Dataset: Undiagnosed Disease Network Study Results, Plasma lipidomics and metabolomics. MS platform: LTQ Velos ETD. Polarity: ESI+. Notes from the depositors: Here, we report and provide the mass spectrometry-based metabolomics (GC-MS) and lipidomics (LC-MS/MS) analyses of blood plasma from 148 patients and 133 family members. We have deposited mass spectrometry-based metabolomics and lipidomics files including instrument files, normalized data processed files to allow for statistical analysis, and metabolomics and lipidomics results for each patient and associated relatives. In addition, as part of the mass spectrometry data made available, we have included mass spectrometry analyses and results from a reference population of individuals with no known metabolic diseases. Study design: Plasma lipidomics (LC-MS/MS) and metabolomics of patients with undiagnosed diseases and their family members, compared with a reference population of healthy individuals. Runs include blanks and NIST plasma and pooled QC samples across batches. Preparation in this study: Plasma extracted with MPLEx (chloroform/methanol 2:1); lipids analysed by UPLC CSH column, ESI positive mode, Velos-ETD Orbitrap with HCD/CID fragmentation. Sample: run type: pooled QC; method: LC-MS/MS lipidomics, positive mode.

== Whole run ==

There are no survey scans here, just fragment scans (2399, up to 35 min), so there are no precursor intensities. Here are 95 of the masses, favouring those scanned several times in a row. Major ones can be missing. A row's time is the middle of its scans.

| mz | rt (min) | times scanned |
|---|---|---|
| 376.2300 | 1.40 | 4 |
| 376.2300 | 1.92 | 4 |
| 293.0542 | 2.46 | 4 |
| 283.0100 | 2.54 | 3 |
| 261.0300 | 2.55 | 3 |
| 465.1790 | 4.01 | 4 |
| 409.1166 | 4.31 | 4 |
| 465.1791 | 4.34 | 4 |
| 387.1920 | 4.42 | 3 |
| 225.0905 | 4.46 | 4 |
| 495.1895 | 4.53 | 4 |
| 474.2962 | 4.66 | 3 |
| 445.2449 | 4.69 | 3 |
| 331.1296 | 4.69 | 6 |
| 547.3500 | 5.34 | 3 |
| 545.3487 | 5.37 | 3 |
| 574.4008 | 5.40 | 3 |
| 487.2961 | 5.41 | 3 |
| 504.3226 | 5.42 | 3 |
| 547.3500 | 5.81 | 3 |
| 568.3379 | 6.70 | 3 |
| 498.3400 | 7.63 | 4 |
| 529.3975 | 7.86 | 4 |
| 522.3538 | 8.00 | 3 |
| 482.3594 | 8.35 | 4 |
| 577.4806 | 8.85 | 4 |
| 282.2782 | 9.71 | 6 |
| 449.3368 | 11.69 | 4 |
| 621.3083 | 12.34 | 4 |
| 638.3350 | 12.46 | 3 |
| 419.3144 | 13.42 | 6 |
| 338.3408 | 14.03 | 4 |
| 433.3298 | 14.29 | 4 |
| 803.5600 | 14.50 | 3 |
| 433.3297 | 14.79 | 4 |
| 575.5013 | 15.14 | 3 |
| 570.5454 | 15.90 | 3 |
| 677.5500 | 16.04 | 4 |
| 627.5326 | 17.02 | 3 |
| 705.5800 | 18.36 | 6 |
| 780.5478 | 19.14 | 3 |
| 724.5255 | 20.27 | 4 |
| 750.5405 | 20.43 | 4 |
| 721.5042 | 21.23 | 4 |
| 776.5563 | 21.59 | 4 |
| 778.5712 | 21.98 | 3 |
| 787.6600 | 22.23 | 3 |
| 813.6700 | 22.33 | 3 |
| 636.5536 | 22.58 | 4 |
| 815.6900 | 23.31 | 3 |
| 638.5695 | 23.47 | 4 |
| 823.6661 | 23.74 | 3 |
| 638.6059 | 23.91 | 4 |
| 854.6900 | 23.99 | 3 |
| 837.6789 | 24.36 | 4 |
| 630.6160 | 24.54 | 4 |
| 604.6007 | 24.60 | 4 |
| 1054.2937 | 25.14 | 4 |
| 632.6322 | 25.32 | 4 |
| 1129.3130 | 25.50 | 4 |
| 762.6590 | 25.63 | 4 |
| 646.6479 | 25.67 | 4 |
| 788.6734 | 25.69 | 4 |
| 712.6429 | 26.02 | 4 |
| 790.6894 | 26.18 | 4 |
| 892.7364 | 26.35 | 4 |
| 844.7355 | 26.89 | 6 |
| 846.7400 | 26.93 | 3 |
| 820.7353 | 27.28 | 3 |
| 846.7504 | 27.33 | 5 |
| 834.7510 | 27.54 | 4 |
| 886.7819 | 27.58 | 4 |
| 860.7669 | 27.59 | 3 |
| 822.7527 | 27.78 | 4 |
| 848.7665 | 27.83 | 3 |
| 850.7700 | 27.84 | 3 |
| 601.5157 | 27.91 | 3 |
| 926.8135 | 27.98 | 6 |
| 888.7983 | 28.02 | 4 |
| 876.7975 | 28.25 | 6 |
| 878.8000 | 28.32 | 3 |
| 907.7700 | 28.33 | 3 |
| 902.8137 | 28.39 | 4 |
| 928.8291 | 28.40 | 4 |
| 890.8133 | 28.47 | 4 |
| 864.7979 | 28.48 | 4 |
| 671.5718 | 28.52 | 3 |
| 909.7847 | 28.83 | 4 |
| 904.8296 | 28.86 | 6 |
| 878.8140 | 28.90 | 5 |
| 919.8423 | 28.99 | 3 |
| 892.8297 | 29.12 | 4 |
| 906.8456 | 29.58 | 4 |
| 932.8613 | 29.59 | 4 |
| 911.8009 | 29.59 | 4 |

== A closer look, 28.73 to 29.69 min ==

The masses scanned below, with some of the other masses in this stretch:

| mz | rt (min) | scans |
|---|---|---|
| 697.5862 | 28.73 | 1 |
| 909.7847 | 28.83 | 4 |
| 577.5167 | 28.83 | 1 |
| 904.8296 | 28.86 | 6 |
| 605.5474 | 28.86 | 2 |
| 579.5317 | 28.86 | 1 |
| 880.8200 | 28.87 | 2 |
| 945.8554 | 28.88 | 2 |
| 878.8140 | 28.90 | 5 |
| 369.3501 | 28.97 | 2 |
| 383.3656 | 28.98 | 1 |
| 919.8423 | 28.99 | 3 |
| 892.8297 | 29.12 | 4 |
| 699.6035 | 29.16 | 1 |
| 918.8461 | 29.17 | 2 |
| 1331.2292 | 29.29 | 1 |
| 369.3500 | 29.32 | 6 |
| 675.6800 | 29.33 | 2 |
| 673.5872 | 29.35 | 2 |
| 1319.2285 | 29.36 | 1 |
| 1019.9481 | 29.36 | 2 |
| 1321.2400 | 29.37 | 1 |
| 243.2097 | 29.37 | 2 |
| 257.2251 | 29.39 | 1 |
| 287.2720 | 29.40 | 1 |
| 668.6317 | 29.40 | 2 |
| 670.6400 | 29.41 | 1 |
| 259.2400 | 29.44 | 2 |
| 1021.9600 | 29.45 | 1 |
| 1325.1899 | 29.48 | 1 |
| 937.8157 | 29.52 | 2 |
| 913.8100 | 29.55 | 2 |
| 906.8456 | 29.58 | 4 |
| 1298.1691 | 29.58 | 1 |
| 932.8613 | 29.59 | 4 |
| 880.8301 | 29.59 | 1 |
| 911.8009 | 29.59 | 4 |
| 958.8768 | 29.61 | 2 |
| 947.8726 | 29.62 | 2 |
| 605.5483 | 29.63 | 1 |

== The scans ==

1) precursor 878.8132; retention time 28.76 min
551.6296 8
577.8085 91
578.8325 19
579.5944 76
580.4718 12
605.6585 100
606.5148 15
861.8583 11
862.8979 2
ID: Best ion formula, uncertain: C55H108NO6+. Estimated probability 0.64.
Assigned peaks: 605.6585 C42H85O+

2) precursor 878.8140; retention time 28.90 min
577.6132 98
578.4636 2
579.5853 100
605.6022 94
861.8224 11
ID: Ion formula C55H108NO6+; adduct and structure open. A better scan would help confirm this.

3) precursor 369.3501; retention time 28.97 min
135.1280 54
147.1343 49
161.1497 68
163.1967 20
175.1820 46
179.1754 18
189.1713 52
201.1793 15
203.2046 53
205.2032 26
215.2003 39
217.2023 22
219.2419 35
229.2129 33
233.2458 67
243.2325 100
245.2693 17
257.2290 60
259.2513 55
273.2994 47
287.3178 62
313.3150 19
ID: Ion formula C27H45+; adduct and structure open. A better scan would help confirm this. Some main peaks are unassigned, so the spectrum may be mixed.

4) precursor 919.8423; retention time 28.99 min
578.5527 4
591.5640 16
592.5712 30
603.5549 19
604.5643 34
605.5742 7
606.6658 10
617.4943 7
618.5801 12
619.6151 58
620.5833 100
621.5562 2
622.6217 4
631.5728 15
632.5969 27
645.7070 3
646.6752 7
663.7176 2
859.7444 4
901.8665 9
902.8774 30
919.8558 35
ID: Best ion formula, uncertain: C57H111N2O6+. This ion alone may not settle the call. Estimated probability 0.74.
Assigned peaks: 603.5549 C36H75O6+; 604.5643 C39H74NO3+; 618.5801 C40H76NO3+; 619.6151 C40H79N2O2+; 632.5969 C41H78NO3+

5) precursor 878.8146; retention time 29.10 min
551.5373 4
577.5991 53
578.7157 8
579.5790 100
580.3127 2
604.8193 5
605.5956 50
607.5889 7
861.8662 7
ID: Ion formula C55H108NO6+; adduct and structure open. A better scan would help confirm this.

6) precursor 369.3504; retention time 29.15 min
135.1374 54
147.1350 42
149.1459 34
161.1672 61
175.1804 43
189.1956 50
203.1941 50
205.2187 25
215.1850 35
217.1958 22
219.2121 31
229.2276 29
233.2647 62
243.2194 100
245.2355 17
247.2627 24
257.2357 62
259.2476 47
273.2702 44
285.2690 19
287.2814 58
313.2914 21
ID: Best ion formula, uncertain: C27H45+. A better scan would help confirm this. Some main peaks are unassigned, so the spectrum may be mixed.

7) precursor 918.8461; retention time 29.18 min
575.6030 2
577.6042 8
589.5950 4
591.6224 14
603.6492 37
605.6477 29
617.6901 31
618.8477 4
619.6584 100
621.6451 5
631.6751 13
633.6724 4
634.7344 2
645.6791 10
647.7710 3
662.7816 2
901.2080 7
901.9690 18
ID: Best ion formula, uncertain: C58H112NO6+. A better scan would help confirm this. Estimated probability 0.77.
Assigned peaks: 631.6751 C44H87O+

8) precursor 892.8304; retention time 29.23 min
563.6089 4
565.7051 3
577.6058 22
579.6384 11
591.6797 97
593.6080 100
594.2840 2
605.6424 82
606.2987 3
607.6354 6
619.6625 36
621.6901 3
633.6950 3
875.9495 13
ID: Best ion formula, uncertain: C56H110NO6+. Estimated probability 0.80. Likely class: Glycerolipids. A better scan would help confirm this.
Assigned peaks: 591.6797 C42H87+; 607.6354 C41H83O2+

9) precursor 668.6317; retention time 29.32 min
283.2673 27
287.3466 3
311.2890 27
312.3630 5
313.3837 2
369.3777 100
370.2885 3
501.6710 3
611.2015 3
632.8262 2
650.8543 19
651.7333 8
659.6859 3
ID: Ion formula C45H82NO2+; adduct and structure open. A better scan would help confirm this. Some main peaks are unassigned, so the spectrum may be mixed.

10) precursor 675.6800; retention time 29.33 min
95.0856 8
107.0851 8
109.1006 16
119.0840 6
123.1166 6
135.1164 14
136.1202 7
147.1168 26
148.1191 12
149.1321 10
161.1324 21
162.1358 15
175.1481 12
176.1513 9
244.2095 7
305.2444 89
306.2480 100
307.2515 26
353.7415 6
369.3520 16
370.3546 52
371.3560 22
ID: Low-mass fragments fit 161.1324 C12H17+, 149.1321 C11H17+, 147.1168 C11H15+, 135.1164 C10H15+, 123.1166 C9H15+, 109.1006 C8H13+, 107.0851 C8H11+, 95.0856 C7H11+.

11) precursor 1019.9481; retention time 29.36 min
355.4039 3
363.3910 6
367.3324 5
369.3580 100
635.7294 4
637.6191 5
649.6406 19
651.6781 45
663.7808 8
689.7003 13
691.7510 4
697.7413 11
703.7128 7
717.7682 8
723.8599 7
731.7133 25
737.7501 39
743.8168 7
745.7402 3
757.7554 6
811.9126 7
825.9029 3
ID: Best ion formula, uncertain: C72H123O2+. A better scan would help confirm this.

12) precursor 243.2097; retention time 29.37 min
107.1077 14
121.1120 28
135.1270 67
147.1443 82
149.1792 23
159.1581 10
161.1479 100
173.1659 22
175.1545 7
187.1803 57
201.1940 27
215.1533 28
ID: Ion formula C18H27+; adduct and structure open. A better scan would help confirm this. Some main peaks are unassigned, so the spectrum may be mixed.

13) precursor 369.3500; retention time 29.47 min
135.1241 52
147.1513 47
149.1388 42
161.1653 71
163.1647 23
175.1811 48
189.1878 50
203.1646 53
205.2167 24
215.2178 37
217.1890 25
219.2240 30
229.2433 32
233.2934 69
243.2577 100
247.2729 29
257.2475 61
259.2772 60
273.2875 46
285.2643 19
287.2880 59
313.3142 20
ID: Best ion formula, uncertain: C27H45+. A better scan would help confirm this. Some main peaks are unassigned, so the spectrum may be mixed.

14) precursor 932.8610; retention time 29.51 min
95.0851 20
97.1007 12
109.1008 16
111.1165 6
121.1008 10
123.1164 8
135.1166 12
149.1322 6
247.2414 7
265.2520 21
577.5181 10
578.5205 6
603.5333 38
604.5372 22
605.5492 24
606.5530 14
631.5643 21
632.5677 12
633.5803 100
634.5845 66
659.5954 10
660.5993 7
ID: Level 3: TG 56:2 | C59H110O6 | [M+NH4]+. Only the total of carbons and double bonds is known.
Assigned peaks: 95.0851 C7H11+; 97.1007 C7H13+; 109.1008 C8H13+; 111.1165 C8H15+; 121.1008 C9H13+; 123.1164 C9H15+; 135.1166 C10H15+; 149.1322 C11H17+; 247.2414 C18H31+; 265.2520 C18H33O+; 577.5181 C37H69O4+; 603.5333 C39H71O4+; 605.5492 C39H73O4+; 631.5643 C41H75O4+; 633.5803 C41H77O4+; 659.5954 C43H79O4+

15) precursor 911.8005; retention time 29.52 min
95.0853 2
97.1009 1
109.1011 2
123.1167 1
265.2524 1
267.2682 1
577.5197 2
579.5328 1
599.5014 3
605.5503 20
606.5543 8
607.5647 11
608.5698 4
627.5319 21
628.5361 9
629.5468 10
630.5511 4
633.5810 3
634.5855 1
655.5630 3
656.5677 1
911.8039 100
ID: C57H108NaO6+; most likely C57H108O6 as [M+Na]+. No structure assigned. Estimated probability 0.87. Likely class: Glycerolipids.
Assigned peaks: 95.0853 C7H11+; 97.1009 C7H13+; 109.1011 C8H13+; 123.1167 C9H15+; 265.2524 C18H33O+; 267.2682 C18H35O+; 577.5197 C37H69O4+; 599.5014 C37H68NaO4+; 605.5503 C39H73O4+; 627.5319 C39H72NaO4+; 633.5810 C41H77O4+; 655.5630 C41H76NaO4+; 911.8039 C57H108NaO6+ (precursor)

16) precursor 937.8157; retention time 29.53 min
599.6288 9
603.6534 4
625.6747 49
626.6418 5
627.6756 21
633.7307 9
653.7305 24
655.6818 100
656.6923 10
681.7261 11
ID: Comes out with scan 14, and together they fit one molecule, C59H110O6, as [M+NH4]+ there and [M+Na]+ here. The ion is then C59H110NaO6+.

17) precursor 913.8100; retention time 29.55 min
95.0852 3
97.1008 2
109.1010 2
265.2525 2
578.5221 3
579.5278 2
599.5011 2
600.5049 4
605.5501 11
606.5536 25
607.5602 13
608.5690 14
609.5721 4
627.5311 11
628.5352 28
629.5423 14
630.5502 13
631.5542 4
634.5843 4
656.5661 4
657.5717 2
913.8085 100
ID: Best ion formula, uncertain: C57H108NaO6+. What was isolated is the M+2 isotope of that ion.

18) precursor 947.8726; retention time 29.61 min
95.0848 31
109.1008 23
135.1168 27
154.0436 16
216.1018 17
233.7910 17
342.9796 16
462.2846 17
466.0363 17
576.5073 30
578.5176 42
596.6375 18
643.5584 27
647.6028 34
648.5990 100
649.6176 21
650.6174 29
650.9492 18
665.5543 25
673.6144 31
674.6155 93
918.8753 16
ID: Best ion formula, uncertain: C59H115N2O6+. A better scan would help confirm this.

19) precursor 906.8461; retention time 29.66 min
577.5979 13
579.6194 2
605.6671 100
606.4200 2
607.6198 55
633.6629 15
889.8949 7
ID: Elutes with scan 15, and the two masses fit one molecule, C57H108O6, as [M+Na]+ there and [M+NH4]+ here. That would make the ion C57H112NO6+.

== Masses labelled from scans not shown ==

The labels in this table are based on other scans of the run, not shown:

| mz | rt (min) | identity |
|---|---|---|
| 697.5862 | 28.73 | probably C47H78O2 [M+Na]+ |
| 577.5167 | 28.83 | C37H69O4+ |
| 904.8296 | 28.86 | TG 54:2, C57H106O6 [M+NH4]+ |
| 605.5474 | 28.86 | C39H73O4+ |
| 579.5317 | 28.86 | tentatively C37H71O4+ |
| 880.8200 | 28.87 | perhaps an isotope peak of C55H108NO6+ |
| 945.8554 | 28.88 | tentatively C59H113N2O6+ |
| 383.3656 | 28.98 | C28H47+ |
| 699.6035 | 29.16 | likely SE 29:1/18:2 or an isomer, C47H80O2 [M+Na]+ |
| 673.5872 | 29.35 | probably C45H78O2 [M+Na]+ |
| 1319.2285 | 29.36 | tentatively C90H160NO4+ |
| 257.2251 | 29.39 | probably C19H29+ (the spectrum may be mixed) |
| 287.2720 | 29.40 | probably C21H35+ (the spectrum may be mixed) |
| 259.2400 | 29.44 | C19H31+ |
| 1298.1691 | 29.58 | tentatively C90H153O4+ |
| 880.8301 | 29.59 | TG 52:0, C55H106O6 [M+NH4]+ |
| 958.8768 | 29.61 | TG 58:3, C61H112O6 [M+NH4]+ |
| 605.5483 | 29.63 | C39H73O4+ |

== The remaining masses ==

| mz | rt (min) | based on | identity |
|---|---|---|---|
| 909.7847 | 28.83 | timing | probably [M+Na]+ of the molecule that gives 904.8296 (TG 54:2) |
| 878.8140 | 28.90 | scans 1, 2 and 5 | tentatively C55H108NO6+ |
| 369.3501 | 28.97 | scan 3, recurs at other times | probably C27H45+ (the spectrum may be mixed) (perhaps background, or a peak's tail) |
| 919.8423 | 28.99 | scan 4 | tentatively C57H111N2O6+ |
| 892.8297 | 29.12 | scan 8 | tentatively C56H110NO6+ |
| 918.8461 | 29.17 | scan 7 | tentatively C58H112NO6+ |
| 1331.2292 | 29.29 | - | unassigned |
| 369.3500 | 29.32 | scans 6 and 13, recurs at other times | tentatively C27H45+ (the spectrum may be mixed) (perhaps background, or a peak's tail) |
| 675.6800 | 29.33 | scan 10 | unassigned |
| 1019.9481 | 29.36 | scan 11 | tentatively C72H123O2+ |
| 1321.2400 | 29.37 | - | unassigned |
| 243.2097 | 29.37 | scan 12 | probably C18H27+ (the spectrum may be mixed) |
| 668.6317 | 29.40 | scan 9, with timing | probably [M+NH4]+ of the molecule that gives 673.5872 (C45H78O2) |
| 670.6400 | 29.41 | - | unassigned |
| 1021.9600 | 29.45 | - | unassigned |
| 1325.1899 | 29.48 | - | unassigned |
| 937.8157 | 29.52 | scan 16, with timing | probably [M+Na]+ of the molecule that gives 932.8613 (TG 56:2) |
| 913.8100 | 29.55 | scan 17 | perhaps an isotope peak of C57H108NaO6+ |
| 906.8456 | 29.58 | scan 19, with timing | probably [M+NH4]+ of the molecule that gives 911.8009 (C57H108O6) |
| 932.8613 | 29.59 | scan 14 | TG 56:2, C59H110O6 [M+NH4]+ |
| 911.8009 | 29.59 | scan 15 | probably C57H108O6 [M+Na]+ |
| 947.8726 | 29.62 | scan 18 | tentatively C59H115N2O6+ |

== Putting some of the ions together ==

- At 28.86 min, 2 masses probably come from one molecule, TG 54:2 (C57H106O6): 904.8296 [M+NH4]+ and 909.7847 [M+Na]+.
- At 29.35 min, 2 masses probably come from one molecule, C45H78O2: 673.5872 [M+Na]+ and 668.6317 [M+NH4]+.
- At 29.59 min, 2 masses probably come from one molecule, TG 56:2 (C59H110O6): 932.8613 [M+NH4]+ and 937.8157 [M+Na]+.
- At 29.59 min, 2 masses probably come from one molecule, C57H108O6: 911.8009 [M+Na]+ and 906.8456 [M+NH4]+.